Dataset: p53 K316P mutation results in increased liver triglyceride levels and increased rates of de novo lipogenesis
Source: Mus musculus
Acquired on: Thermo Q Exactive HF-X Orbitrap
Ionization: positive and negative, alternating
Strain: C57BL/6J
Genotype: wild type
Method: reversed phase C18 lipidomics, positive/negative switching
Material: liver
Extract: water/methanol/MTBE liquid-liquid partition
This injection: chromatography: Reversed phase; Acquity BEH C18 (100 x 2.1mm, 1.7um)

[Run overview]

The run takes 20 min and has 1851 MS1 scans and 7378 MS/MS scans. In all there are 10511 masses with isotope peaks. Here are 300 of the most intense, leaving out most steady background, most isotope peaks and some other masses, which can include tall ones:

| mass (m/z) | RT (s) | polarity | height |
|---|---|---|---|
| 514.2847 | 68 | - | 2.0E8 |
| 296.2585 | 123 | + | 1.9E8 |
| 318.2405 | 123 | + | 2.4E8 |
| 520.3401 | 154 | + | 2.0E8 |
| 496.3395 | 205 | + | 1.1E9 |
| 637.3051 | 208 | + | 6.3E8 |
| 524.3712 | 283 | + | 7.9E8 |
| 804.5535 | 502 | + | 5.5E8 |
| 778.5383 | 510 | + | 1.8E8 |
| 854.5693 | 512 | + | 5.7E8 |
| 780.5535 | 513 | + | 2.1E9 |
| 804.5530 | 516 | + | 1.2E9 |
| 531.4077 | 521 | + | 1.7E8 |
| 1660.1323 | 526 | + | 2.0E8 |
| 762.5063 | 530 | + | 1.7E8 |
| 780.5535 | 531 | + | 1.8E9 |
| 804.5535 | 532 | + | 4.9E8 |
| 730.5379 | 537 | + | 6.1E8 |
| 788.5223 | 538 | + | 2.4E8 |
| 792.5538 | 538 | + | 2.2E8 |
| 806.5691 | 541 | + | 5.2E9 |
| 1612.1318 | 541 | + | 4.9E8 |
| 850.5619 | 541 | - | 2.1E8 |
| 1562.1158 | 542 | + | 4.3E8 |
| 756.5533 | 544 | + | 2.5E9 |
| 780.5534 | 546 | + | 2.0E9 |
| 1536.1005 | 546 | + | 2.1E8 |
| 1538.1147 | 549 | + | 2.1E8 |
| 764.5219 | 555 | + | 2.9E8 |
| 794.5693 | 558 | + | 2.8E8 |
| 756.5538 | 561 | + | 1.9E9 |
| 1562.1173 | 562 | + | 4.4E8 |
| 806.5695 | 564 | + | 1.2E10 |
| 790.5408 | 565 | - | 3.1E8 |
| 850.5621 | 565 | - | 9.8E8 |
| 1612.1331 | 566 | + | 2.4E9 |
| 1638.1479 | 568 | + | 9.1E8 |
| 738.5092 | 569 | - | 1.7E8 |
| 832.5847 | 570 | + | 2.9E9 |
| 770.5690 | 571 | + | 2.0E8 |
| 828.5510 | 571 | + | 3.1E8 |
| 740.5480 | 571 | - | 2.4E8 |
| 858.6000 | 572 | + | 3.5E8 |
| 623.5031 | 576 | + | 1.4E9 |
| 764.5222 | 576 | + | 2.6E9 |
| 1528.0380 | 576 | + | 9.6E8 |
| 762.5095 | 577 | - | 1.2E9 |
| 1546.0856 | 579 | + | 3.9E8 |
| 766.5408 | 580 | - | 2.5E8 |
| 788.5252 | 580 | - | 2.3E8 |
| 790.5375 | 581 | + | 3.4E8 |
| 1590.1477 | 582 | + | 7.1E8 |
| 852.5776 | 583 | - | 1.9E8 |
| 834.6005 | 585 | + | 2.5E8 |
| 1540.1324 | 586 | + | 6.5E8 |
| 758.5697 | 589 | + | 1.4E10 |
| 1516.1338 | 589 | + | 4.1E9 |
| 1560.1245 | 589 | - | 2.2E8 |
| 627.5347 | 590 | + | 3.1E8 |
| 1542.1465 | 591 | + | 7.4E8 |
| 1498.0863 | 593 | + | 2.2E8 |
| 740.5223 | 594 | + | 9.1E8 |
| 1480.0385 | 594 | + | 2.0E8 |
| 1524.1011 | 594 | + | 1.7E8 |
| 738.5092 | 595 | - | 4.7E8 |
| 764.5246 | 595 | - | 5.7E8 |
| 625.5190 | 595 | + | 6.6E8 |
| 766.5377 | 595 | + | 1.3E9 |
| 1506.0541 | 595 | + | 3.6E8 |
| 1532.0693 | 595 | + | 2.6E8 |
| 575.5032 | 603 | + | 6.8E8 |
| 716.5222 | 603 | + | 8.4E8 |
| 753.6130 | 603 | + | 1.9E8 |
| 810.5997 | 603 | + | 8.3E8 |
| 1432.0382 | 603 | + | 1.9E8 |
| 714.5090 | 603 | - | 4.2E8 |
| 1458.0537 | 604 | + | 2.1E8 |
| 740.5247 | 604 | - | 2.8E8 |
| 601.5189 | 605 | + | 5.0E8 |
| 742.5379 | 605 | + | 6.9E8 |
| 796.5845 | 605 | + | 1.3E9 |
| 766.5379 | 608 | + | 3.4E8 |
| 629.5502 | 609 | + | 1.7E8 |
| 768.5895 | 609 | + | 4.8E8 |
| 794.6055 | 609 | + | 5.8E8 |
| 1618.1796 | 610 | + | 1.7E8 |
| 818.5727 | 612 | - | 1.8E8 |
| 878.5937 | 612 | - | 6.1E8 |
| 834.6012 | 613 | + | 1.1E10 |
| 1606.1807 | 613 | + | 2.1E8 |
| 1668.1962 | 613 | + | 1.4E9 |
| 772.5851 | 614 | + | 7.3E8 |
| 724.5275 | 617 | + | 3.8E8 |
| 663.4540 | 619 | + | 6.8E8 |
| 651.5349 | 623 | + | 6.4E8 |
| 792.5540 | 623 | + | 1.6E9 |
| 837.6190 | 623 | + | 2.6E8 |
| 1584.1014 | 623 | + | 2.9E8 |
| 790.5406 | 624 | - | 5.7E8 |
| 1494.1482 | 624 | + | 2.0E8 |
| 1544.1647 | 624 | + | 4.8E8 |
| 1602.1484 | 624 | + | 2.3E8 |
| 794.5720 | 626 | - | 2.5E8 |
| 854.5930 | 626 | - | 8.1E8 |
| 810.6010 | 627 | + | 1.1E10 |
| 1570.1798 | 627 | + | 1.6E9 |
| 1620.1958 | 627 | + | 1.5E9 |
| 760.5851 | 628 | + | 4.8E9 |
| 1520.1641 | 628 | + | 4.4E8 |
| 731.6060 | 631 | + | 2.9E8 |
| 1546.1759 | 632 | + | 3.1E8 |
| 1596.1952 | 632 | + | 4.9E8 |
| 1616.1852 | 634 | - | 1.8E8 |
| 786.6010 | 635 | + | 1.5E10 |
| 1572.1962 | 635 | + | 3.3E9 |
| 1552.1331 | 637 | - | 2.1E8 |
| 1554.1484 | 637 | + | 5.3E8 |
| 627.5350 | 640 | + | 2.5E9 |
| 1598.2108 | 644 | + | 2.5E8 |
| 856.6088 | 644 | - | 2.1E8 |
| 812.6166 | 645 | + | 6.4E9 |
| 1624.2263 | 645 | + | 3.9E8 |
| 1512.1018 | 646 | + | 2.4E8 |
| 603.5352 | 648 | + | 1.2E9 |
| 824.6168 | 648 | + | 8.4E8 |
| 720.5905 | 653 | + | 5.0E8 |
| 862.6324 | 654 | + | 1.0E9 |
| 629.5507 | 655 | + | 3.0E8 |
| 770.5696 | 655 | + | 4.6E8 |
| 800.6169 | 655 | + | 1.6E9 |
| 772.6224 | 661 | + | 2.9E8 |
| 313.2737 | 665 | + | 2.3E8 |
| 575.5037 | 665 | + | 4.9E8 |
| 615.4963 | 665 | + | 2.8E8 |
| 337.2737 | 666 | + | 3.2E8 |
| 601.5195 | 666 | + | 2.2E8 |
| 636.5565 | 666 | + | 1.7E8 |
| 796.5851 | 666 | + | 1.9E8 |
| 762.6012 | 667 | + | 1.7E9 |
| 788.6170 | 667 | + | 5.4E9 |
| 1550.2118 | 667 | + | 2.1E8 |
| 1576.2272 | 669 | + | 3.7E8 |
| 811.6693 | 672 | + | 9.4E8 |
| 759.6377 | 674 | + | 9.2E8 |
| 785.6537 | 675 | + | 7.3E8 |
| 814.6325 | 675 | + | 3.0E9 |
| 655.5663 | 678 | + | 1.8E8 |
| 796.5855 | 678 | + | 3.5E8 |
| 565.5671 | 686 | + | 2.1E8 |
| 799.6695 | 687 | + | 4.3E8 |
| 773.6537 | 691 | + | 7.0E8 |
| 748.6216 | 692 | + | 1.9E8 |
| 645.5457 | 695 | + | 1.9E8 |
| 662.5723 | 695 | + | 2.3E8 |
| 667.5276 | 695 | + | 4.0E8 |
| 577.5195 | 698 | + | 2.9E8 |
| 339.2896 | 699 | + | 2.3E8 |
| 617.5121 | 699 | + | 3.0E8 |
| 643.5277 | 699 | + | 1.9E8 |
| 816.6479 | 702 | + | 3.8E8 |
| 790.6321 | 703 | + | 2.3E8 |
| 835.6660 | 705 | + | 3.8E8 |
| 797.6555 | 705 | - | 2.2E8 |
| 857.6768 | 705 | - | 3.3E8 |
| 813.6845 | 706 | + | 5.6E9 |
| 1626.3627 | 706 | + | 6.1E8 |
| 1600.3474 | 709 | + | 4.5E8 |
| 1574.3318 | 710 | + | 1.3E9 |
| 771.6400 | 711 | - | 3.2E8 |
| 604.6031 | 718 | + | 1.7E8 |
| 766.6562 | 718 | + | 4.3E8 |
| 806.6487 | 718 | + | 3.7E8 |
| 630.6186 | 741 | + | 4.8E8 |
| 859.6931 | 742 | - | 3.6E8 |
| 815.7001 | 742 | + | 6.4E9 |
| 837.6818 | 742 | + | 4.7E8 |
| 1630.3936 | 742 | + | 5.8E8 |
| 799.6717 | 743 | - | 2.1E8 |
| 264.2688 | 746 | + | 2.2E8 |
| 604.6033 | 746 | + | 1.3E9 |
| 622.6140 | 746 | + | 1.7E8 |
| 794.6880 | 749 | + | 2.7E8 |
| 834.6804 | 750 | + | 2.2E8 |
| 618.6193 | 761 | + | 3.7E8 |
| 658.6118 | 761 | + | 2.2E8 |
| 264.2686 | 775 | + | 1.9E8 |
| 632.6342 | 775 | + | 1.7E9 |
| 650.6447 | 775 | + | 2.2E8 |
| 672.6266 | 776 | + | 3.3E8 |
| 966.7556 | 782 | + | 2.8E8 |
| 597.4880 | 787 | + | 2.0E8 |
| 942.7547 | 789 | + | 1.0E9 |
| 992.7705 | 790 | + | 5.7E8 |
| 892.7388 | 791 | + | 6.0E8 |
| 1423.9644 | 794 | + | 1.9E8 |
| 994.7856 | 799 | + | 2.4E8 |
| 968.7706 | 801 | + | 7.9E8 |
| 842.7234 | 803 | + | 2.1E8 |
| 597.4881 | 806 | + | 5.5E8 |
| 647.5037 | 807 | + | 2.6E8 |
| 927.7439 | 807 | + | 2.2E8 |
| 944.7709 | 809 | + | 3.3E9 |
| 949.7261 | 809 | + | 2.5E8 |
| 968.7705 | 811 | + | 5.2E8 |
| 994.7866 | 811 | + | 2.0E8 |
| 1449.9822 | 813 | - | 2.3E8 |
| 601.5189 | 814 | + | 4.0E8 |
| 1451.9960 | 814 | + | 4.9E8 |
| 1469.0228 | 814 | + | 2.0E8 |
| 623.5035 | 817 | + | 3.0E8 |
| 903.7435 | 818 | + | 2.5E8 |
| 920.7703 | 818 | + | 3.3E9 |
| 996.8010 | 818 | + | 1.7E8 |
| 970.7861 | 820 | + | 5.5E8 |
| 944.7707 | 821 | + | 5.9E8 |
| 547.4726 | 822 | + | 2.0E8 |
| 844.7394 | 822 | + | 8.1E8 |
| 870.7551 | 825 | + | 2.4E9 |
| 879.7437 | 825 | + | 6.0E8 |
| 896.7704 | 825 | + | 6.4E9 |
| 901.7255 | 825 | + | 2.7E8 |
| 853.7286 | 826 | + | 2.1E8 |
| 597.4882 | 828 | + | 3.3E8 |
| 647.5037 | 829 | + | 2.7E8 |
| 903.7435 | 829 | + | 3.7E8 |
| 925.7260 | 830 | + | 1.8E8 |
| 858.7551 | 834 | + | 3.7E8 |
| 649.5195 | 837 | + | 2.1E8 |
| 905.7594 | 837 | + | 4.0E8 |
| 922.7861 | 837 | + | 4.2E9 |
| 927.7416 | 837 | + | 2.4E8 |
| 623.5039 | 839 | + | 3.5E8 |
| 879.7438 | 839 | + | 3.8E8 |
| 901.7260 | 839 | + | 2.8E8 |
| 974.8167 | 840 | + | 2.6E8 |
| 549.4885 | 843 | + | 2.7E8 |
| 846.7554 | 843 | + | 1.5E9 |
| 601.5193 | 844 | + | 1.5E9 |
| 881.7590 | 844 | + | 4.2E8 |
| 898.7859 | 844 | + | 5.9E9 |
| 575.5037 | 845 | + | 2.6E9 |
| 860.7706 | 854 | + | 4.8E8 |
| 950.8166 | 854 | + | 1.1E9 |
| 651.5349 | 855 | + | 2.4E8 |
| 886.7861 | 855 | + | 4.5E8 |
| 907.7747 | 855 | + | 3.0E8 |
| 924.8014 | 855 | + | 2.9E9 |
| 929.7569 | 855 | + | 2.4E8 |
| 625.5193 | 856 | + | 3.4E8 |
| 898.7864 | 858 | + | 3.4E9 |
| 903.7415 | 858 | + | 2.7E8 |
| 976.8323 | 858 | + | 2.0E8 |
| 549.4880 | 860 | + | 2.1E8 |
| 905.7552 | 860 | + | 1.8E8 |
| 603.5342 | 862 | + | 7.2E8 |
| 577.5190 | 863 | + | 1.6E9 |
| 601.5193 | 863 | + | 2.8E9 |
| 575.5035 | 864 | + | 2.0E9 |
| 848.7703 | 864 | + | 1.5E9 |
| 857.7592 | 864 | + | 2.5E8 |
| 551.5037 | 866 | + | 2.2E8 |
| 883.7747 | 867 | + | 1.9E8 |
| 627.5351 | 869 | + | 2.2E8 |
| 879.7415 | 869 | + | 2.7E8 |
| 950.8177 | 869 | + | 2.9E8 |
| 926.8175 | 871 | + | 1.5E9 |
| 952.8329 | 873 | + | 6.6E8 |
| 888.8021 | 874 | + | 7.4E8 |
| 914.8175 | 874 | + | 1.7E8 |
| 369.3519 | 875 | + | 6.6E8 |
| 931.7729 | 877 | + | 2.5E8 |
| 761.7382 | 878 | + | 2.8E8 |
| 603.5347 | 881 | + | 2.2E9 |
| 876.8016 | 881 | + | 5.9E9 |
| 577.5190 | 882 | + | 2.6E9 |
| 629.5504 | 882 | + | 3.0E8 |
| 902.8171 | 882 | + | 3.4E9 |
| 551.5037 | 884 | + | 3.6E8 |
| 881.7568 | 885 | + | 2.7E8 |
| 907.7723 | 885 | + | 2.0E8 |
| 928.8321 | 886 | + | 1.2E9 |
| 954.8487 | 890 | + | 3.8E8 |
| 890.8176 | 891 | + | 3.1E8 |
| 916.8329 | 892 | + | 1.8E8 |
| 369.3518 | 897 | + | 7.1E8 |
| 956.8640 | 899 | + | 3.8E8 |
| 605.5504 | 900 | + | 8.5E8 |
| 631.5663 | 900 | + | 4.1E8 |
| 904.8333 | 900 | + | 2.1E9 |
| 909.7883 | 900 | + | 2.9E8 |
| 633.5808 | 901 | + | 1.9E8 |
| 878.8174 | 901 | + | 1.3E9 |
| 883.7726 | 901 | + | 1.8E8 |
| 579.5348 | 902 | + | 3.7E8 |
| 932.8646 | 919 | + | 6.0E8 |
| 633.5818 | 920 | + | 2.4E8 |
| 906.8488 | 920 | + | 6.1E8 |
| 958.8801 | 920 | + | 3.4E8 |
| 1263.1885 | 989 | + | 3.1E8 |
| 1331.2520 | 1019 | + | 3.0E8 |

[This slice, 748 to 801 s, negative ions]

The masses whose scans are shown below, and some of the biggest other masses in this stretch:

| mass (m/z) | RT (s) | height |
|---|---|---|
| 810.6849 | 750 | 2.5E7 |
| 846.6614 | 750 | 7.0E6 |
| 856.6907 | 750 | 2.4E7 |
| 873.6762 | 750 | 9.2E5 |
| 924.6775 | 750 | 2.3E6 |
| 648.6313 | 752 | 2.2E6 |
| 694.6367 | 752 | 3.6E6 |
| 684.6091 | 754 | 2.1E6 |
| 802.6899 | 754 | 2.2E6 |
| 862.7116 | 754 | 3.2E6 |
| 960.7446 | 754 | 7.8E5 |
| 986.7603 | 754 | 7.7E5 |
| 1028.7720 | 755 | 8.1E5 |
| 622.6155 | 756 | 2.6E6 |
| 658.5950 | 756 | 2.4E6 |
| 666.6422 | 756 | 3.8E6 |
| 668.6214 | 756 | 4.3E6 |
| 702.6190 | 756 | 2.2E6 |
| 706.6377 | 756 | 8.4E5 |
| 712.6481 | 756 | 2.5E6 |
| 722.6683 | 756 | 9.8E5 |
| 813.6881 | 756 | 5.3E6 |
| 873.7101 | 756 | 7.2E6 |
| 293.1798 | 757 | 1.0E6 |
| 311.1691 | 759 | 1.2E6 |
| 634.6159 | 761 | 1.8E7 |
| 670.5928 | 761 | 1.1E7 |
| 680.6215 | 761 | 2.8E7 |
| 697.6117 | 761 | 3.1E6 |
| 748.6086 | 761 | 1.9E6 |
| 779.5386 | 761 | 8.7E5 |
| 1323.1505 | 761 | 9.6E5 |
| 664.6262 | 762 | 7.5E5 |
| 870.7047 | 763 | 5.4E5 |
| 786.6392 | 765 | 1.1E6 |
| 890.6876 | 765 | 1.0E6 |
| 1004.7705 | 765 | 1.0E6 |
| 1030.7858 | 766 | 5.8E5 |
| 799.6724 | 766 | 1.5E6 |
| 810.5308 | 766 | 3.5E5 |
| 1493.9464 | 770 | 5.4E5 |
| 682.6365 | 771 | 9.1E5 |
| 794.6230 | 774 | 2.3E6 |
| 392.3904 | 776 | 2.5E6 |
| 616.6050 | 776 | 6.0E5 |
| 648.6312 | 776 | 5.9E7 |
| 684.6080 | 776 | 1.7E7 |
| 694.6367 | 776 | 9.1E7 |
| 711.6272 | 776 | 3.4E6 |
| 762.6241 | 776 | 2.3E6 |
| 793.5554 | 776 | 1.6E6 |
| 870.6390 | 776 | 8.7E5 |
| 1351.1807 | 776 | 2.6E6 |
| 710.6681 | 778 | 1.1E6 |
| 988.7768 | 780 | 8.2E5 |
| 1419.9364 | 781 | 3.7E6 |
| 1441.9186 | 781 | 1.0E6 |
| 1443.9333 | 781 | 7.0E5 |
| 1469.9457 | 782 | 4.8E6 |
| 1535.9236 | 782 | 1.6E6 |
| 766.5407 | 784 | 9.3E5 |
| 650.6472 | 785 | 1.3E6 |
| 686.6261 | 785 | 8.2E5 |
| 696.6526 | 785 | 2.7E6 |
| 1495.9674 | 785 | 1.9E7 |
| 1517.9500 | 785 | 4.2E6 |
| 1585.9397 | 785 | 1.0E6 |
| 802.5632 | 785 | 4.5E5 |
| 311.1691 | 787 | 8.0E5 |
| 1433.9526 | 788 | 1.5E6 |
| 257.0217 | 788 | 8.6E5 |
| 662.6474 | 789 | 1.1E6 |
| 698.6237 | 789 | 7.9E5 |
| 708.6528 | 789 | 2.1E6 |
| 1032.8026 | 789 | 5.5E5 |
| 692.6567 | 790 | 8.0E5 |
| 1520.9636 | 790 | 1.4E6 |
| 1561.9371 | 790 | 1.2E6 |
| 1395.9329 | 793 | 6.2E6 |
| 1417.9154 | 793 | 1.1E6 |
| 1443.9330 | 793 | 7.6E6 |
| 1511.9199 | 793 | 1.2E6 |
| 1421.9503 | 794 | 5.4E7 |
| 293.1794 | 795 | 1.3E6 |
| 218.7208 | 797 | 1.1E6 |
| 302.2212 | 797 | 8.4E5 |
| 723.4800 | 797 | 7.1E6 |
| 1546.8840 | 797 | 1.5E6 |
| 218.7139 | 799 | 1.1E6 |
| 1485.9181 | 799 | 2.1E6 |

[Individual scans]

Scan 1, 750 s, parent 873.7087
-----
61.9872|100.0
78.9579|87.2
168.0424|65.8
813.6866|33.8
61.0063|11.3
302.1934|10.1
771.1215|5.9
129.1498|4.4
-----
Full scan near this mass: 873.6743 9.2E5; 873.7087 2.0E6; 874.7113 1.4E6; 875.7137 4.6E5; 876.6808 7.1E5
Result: Level 3: SM 43:1;O2 | C48H97N2O6P | [M+HCOO]-.
Annotated peaks: 302.1934 = C22H24N-; 813.6866 = C47H94N2O6P-

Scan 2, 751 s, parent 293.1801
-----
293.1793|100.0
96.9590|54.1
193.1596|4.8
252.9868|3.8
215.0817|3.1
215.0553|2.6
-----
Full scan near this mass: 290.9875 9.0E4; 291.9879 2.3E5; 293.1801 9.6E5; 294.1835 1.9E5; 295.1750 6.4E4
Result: Likely formula C14H30O4S ([M-H]-, ion C14H29O4S-).

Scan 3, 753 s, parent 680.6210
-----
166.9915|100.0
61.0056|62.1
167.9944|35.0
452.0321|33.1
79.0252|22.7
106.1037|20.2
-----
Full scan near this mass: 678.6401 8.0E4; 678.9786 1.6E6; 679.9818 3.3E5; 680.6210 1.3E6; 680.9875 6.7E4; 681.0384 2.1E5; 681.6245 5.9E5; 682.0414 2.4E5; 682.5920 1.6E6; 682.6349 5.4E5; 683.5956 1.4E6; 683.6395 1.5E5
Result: Best ion formula, uncertain: C42H82NO5-. This scan alone may not settle the call. Much of the strong signal is not assigned to this ion.

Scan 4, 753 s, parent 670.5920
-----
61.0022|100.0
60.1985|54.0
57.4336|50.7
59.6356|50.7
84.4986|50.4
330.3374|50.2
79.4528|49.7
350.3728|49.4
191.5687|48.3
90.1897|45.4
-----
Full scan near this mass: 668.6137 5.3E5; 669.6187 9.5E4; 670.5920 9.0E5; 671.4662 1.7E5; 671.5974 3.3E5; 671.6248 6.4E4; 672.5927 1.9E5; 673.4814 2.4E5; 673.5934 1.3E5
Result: Appears at about the same time as scan 3, and together they fit one molecule, C41H81NO3, as [M+HCOO]- there and [M+Cl]- here. So this ion is probably C41H81ClNO3-.

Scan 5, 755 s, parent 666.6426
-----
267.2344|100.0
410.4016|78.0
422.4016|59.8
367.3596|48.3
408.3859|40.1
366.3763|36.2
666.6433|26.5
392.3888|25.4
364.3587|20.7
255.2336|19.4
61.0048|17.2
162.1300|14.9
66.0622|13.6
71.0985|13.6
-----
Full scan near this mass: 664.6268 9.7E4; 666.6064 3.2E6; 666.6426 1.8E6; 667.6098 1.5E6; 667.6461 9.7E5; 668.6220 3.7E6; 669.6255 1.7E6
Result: Likely formula C42H85NO4 ([M-H]-, ion C42H84NO4-). Estimated probability 0.95.
Annotated peaks: 162.1300 = C11H16N-; 255.2336 = C16H31O2-; 267.2344 = C17H31O2-; 364.3587 = C24H46NO-; 366.3763 = C24H48NO-; 367.3596 = C24H47O2-; 408.3859 = C26H50NO2-; 410.4016 = C26H52NO2-; 422.4016 = C27H52NO2-; 666.6433 = precursor

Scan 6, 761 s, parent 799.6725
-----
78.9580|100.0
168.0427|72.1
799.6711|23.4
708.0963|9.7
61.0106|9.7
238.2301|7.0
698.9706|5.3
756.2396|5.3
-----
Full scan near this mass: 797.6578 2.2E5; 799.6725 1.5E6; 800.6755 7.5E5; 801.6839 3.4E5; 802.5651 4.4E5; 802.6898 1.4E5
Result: Best ion formula, uncertain: C46H92N2O6P-. This scan alone may not settle the call.

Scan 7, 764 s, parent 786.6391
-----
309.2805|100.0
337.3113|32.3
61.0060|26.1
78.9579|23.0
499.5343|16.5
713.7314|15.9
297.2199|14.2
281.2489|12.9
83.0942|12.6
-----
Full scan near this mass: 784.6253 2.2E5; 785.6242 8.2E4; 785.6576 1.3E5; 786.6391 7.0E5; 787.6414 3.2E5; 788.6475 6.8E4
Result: Likely formula C45H90NO7P ([M-H]-, ion C45H89NO7P-). Estimated probability 0.88. Likely class: Glycerophospholipids.
Annotated peaks: 281.2489 = C18H33O2-; 297.2199 = C14H34O4P-; 309.2805 = C20H37O2-; 337.3113 = C22H41O2-

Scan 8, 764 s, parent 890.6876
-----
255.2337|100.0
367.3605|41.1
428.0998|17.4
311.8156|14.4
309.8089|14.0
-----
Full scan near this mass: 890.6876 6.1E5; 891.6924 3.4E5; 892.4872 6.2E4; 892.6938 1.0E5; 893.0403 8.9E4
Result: Best ion formula, uncertain: C49H97NO10P-. Estimated probability 0.75. Likely class: Glycerophospholipids.
Annotated peaks: 255.2337 = C16H31O2-; 367.3605 = C24H47O2-

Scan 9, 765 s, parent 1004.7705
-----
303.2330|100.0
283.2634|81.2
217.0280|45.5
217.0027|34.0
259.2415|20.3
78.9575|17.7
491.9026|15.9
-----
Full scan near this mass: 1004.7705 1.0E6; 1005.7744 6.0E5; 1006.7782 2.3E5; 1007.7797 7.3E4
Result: Likely formula C59H108NO9P ([M-H]-, ion C59H107NO9P-). Estimated probability 0.93. Likely class: Glycerophospholipids.
Annotated peaks: 217.0280 = C8H10O5P-; 303.2330 = C20H31O2-

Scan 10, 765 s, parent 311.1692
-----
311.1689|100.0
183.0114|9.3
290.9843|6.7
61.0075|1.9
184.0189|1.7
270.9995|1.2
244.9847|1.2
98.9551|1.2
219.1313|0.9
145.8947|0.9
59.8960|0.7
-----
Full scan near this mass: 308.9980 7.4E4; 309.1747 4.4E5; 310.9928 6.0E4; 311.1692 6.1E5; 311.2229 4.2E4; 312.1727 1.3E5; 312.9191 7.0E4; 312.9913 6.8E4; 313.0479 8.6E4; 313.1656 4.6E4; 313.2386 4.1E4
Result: Likely formula C17H28O3S ([M-H]-, ion C17H27O3S-).

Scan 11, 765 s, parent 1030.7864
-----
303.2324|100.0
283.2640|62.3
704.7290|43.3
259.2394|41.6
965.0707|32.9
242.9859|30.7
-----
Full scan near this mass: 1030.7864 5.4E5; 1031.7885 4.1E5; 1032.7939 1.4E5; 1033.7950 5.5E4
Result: Best ion formula, uncertain: C61H109NO9P-. This scan alone may not settle the call.

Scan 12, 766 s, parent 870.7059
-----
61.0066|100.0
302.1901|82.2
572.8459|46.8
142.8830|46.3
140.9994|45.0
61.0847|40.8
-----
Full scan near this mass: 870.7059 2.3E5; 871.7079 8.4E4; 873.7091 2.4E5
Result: Best ion formula, uncertain: C50H96NO10-. This scan alone may not settle the call. Much of the strong signal is not assigned to this ion.

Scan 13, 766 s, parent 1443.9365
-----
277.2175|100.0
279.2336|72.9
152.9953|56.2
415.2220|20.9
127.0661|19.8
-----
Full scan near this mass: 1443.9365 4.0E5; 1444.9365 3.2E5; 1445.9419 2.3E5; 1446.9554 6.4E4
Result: Probably CL 72:10, C81H138O17P2, as [M-H]-. Estimated probability 0.81.
Annotated peaks: 277.2175 = C18H29O2-; 279.2336 = C18H31O2-

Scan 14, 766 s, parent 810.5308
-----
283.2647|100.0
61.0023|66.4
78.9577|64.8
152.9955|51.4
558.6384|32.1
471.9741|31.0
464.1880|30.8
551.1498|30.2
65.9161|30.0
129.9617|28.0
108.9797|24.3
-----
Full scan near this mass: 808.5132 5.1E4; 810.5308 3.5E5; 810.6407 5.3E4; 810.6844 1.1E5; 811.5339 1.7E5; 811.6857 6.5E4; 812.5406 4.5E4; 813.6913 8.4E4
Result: Best ion formula, uncertain: C44H77NO10P-. Much of the strong signal is not assigned to this ion.

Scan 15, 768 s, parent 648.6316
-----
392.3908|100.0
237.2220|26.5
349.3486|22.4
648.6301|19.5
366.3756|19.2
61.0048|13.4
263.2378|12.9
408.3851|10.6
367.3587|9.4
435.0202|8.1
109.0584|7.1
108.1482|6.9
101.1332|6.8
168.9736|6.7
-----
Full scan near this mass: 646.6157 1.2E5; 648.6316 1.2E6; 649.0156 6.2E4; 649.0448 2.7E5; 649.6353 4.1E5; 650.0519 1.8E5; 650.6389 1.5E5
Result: A weak lead: Cer 42:1;O2, C42H83NO3, [M-H]-. Estimated probability 0.56.
Annotated peaks: 101.1332 = C7H17-; 263.2378 = C18H31O-; 349.3486 = C24H45O-; 366.3756 = C24H48NO-; 367.3587 = C24H47O2-; 392.3908 = C26H50NO-; 408.3851 = C26H50NO2-; 648.6301 = precursor

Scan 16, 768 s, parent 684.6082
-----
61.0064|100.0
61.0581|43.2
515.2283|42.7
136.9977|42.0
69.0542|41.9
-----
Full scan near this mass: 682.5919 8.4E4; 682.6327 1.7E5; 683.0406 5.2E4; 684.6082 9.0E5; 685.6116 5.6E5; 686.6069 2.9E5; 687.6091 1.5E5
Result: Elutes with scan 15, and the two masses fit one molecule, C42H83NO3, as [M-H]- there and [M+Cl]- here. So this ion is probably C42H83ClNO3-.

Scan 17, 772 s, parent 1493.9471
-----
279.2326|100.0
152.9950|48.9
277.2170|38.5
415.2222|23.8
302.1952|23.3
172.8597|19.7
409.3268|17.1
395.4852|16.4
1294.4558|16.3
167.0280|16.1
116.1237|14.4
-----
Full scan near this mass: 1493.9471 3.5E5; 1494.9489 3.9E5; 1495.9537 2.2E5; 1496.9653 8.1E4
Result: Best ion formula, uncertain: C85H139O17P2-.

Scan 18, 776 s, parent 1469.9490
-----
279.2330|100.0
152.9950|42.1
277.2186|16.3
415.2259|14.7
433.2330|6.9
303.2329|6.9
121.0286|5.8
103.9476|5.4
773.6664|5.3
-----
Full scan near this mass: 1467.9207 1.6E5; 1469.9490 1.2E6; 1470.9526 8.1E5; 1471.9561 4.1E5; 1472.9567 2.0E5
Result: Best ion formula, uncertain: C83H139O17P2-. Estimated probability 0.66.
Annotated peaks: 277.2186 = C18H29O2-; 279.2330 = C18H31O2-; 303.2329 = C20H31O2-; 415.2259 = C21H36O6P-

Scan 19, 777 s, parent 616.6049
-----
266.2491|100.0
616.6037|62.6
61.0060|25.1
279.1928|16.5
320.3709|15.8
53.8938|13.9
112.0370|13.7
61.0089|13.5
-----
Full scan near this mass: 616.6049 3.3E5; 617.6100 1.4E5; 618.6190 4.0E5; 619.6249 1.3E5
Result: Best ion formula, uncertain: C41H78NO2-. This ion alone may not settle the call. Estimated probability 0.57.
Annotated peaks: 266.2491 = C17H32NO-; 616.6037 = precursor

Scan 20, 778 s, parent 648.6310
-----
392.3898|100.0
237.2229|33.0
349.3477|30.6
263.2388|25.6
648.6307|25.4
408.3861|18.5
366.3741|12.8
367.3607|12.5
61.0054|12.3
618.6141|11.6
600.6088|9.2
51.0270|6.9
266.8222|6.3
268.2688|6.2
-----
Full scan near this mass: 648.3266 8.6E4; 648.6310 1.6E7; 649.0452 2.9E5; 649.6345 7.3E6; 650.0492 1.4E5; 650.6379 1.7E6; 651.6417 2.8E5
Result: [M-H]- of C42H83NO3. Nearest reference: Cer 42:1;O2; the fit is partial. (ceramide).
Annotated peaks: 237.2229 = C16H29O-; 263.2388 = C18H31O-; 349.3477 = C24H45O-; 366.3741 = C24H48NO-; 367.3607 = C24H47O2-; 392.3898 = C26H50NO-; 408.3861 = C26H50NO2-; 648.6307 = precursor

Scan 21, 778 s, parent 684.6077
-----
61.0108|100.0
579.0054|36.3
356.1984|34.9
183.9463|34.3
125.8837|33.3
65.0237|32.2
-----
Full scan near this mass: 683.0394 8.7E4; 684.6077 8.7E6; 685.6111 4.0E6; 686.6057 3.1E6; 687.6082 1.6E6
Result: Elutes with scan 15, and the two masses fit one molecule, C42H83NO3, as [M-H]- there and [M+Cl]- here. That would make the ion C42H83ClNO3-.

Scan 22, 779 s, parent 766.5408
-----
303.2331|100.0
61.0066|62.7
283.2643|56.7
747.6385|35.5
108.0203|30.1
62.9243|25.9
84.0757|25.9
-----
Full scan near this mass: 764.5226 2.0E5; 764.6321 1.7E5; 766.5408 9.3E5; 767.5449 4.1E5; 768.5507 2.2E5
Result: Best ion formula, uncertain: C43H77NO8P-. This scan alone may not settle the call.

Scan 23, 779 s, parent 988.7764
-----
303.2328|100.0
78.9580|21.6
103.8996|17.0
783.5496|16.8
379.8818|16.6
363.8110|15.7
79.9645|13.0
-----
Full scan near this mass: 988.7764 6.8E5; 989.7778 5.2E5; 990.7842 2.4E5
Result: Best ion formula, uncertain: C59H107NO8P-. This scan alone may not settle the call.

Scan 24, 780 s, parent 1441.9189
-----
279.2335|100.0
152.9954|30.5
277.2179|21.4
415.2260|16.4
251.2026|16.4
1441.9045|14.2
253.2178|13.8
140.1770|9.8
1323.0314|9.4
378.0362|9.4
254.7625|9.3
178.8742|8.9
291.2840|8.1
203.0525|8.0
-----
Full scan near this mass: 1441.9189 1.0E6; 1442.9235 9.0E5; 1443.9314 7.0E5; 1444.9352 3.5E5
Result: Best ion formula, uncertain: C79H136NaO17P2-. This ion alone may not settle the call. Estimated probability 0.90.
Annotated peaks: 251.2026 = C16H27O2-; 253.2178 = C16H29O2-; 277.2179 = C18H29O2-; 279.2335 = C18H31O2-; 1441.9045 = precursor

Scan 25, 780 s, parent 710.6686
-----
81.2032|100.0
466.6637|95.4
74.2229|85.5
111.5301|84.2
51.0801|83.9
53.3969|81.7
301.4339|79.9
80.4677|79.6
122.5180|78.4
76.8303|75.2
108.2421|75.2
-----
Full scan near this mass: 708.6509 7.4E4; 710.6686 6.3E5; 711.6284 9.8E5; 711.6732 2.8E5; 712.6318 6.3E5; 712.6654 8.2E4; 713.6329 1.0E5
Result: Best ion formula, uncertain: C44H88NO5-. This scan alone may not settle the call. Much of the strong signal is not assigned to this ion.

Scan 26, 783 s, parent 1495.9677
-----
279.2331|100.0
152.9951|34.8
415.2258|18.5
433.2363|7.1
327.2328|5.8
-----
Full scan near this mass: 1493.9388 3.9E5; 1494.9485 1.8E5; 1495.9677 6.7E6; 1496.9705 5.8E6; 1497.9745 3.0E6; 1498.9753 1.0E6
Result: Best ion formula, uncertain: C85H141O17P2-. Estimated probability 0.77. Likely class: Glycerophospholipids.
Annotated peaks: 279.2331 = C18H31O2-; 415.2258 = C21H36O6P-; 433.2363 = C21H38O7P-

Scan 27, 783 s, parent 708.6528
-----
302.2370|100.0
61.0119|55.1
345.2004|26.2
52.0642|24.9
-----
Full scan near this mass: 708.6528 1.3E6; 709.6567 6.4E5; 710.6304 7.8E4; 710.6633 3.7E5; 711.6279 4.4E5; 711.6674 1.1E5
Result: Best ion formula, uncertain: C44H86NO5-. This ion alone may not settle the call. Much of the strong signal is not assigned to this ion.

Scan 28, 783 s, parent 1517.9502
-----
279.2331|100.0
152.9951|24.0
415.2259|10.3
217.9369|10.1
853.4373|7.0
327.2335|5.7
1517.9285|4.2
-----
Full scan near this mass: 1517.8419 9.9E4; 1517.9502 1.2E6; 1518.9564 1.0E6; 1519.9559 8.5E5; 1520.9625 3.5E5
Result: Probably CL 76:12, C85H142O17P2, as [M+Na-2H]-. This ion alone may not settle the call. Estimated probability 0.72.
Annotated peaks: 279.2331 = C18H31O2-; 327.2335 = C22H31O2-

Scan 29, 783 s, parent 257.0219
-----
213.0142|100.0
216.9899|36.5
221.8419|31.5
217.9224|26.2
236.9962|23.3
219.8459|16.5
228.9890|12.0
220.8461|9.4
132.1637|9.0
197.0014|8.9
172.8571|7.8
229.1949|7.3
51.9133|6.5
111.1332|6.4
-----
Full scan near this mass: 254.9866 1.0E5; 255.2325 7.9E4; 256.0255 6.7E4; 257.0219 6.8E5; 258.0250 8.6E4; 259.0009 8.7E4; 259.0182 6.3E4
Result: Likely nickel adduct ion: NiC6H16N2O3Cl-. This scan alone may not settle the call. Estimated probability 0.71.

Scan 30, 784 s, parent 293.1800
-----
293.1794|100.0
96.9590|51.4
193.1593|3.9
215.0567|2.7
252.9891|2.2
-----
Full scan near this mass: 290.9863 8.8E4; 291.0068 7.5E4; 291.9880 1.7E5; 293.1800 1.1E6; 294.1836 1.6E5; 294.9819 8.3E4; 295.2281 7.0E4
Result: Likely formula C14H30O4S ([M-H]-, ion C14H29O4S-).

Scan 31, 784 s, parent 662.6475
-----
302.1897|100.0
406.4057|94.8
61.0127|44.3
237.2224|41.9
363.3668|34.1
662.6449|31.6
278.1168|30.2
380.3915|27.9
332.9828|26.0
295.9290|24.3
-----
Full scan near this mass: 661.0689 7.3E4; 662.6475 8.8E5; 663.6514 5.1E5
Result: Comes out with scan 27, and the two masses fit one molecule, C43H85NO3, as [M+HCOO]- there and [M-H]- here. So this ion is probably C43H84NO3-.

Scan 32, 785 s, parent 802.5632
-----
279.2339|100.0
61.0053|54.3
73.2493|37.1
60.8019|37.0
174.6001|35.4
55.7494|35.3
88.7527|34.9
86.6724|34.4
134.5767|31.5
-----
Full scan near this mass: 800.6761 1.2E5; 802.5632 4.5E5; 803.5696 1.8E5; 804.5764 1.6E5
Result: Composition C43H81NO10P-; not identified further. This scan alone may not settle the call. Much of the strong signal is not assigned to this ion.

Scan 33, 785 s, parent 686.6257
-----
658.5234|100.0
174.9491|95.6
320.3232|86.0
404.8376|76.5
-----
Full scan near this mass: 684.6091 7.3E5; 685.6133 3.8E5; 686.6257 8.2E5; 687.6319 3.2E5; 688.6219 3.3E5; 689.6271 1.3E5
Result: Likely inorganic or metal-containing ion. Estimated probability 0.65.

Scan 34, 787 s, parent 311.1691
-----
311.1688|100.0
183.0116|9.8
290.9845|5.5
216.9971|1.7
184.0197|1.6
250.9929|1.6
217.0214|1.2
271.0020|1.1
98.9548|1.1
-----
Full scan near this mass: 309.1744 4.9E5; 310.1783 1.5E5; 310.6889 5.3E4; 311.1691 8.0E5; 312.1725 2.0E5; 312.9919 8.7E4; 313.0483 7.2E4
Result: Composition C17H27O3S-; not identified further.

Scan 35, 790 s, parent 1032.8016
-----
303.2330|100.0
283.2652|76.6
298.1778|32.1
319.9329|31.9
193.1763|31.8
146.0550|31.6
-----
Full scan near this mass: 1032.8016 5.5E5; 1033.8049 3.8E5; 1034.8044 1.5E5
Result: Best ion formula, uncertain: C61H111NO9P-. Estimated probability 0.55.
Structure candidates for C61H112NO9P [M-H]-, most likely first: CCCCCC=CCC=CCC=CCC=CCCCC(=O)OC(COC(=O)CCCCCCCCCCCCCCCCC)COP(=O)(O)OCCNC(=O)CCCCCCCCCCCCCCCCC, p=22%; CCC=CCC=CCC=CCC=CCCCCCCC(=O)OC(COC(=O)CCCCCCCCCCCCCCCCC)COP(=O)(O)OCCNC(=O)CCCCCCCCCCCCCCCCC, p=5%; something else, p=73%
Annotated peaks: 283.2652 = C18H35O2-; 303.2330 = C20H31O2-

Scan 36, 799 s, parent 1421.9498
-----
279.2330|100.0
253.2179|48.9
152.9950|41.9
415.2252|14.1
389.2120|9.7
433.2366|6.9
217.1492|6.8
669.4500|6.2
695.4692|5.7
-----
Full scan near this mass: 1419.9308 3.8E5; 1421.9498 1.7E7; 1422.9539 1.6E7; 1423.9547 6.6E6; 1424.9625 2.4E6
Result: Likely formula C79H140O17P2 ([M-H]-, ion C79H139O17P2-). Estimated probability 0.72. Likely class: Glycerophospholipids.
Annotated peaks: 253.2179 = C16H29O2-; 279.2330 = C18H31O2-; 415.2252 = C21H36O6P-; 433.2366 = C21H38O7P-

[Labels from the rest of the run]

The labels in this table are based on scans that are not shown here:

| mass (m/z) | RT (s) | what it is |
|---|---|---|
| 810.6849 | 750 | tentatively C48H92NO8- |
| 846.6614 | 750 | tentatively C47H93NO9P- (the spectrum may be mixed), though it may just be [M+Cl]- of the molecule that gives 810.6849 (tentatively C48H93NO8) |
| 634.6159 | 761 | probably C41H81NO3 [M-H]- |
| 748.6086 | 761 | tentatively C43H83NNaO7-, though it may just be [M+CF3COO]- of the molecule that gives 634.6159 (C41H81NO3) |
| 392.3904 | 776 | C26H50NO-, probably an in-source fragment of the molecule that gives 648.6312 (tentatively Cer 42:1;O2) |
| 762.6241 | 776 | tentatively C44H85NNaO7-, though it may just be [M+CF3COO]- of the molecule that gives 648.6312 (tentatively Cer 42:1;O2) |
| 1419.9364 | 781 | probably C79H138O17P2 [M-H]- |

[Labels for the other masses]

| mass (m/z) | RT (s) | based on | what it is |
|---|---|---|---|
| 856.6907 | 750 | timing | probably [M+HCOO]- of the molecule that gives 810.6849 (tentatively C48H93NO8) |
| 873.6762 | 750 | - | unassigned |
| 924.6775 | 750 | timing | probably [M+CF3COO]- of the molecule that gives 810.6849 (tentatively C48H93NO8) |
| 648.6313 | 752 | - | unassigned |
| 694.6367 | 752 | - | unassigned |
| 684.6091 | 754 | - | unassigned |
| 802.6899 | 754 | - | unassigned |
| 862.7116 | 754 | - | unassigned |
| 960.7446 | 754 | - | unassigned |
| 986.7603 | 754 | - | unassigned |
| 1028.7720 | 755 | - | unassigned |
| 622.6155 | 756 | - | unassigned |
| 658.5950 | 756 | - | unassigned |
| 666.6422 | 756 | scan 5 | probably C42H85NO4 [M-H]- |
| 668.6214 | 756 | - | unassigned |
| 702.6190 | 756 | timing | probably [M+Cl]- of the molecule that gives 666.6422 (C42H85NO4) |
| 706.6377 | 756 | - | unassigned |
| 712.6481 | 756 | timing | probably [M+HCOO]- of the molecule that gives 666.6422 (C42H85NO4) |
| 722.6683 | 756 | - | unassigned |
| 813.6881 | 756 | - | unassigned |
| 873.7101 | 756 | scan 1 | SM 43:1;O2, C48H97N2O6P [M+HCOO]- |
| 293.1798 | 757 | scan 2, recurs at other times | probably C14H30O4S [M-H]- (perhaps background, or a peak's tail) |
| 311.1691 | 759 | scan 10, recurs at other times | probably C17H28O3S [M-H]- (perhaps background, or a peak's tail) |
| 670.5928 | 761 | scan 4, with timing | probably [M+Cl]- of the molecule that gives 634.6159 (C41H81NO3) |
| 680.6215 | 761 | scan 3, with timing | probably [M+HCOO]- of the molecule that gives 634.6159 (C41H81NO3) |
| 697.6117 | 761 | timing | probably [M+NO3]- of the molecule that gives 634.6159 (C41H81NO3) |
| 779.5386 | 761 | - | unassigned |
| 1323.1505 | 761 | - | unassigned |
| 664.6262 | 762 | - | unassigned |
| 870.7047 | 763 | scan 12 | tentatively C50H96NO10- (the spectrum may be mixed) |
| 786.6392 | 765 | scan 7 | probably C45H90NO7P [M-H]- |
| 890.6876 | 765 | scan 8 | tentatively C49H97NO10P- |
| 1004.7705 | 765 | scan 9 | probably C59H108NO9P [M-H]- |
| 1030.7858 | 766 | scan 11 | tentatively C61H109NO9P- |
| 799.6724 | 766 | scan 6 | tentatively C46H92N2O6P- |
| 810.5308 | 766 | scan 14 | tentatively C44H77NO10P- (the spectrum may be mixed) |
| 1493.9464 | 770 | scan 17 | tentatively C85H139O17P2- |
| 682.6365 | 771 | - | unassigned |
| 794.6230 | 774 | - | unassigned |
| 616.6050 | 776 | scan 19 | tentatively C41H78NO2- |
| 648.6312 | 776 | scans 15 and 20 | tentatively Cer 42:1;O2, C42H83NO3 [M-H]- |
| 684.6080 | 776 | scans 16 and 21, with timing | probably [M+Cl]- of the molecule that gives 648.6312 (tentatively Cer 42:1;O2) |
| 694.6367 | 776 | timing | probably [M+HCOO]- of the molecule that gives 648.6312 (tentatively Cer 42:1;O2) |
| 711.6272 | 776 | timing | probably [M+NO3]- of the molecule that gives 648.6312 (tentatively Cer 42:1;O2) |
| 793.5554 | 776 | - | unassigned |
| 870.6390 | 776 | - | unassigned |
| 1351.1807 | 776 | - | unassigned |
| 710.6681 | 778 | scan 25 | tentatively C44H88NO5- (the spectrum may be mixed) |
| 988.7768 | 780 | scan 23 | tentatively C59H107NO8P- |
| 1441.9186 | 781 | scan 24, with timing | probably [M+Na-2H]- of the molecule that gives 1419.9364 (C79H138O17P2) |
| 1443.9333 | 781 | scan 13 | likely CL 72:10, C81H138O17P2 [M-H]- |
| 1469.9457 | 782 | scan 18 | tentatively C83H139O17P2- |
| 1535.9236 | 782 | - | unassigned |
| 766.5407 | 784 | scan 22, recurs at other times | tentatively C43H77NO8P- (perhaps background, or a peak's tail) |
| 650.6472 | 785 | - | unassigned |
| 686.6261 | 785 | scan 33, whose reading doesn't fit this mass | unassigned |
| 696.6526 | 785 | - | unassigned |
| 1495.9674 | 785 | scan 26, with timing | probably [M-H]- of the molecule that gives 1517.9500 (likely CL 76:12) |
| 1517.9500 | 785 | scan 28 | likely CL 76:12, C85H142O17P2 [M+Na-2H]- |
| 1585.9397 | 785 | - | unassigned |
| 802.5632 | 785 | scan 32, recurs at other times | probably C43H81NO10P- (the spectrum may be mixed) (perhaps background, or a peak's tail) |
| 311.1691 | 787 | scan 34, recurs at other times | probably C17H27O3S- (perhaps background, or a peak's tail) |
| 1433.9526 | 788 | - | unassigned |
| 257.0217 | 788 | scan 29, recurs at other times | probably a nickel adduct ion (perhaps background, or a peak's tail) |
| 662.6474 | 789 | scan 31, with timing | probably [M-H]- of the molecule that gives 708.6528 (tentatively C43H85NO3) |
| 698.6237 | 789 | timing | probably [M+Cl]- of the molecule that gives 708.6528 (tentatively C43H85NO3) |
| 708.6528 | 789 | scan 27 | tentatively C44H86NO5- (the spectrum may be mixed), which with 662.6474 and 698.6237 fits [M+HCOO]- of C43H85NO3 |
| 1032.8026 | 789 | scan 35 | tentatively C61H111NO9P- |
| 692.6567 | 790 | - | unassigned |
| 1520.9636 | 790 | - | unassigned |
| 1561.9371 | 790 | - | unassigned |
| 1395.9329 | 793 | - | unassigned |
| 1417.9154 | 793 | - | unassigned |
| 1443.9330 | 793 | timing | probably [M+Na-2H]- of the molecule that gives 1421.9503 (C79H140O17P2) |
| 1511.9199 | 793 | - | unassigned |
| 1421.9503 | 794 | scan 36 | probably C79H140O17P2 [M-H]- |
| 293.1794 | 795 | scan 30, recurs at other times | probably C14H30O4S [M-H]- (perhaps background, or a peak's tail) |
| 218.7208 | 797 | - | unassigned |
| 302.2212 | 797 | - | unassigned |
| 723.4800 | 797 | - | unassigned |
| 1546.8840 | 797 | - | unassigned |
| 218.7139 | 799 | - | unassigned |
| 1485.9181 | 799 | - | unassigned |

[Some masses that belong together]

- At 750 s, 3 masses probably come from one molecule, C48H93NO8: 810.6849 [M-H]-, 856.6907 [M+HCOO]- and 924.6775 [M+CF3COO]-.
- At 756 s, 3 masses probably come from one molecule, C42H85NO4: 666.6422 [M-H]-, 712.6481 [M+HCOO]- and 702.6190 [M+Cl]-.
- At 761 s, 4 masses probably come from one molecule, C41H81NO3: 634.6159 [M-H]-, 680.6215 [M+HCOO]-, 670.5928 [M+Cl]- and 697.6117 [M+NO3]-.
- At 776 s, 5 masses probably come from one molecule, tentatively Cer 42:1;O2 (C42H83NO3): 648.6312 [M-H]-, 694.6367 [M+HCOO]-, 684.6080 [M+Cl]-, 711.6272 [M+NO3]- and 392.3904 fragment.
- At 781 s, 2 masses probably come from one molecule, C79H138O17P2: 1419.9364 [M-H]- and 1441.9186 [M+Na-2H]-.
- At 785 s, 2 masses probably come from one molecule, likely CL 76:12 (C85H142O17P2): 1517.9500 [M+Na-2H]- and 1495.9674 [M-H]-.
- At 789 s, 3 masses probably come from one molecule, C43H85NO3: 708.6528 [M+HCOO]-, 662.6474 [M-H]- and 698.6237 [M+Cl]-.
- At 794 s, 2 masses probably come from one molecule, C79H140O17P2: 1421.9503 [M-H]- and 1443.9330 [M+Na-2H]-.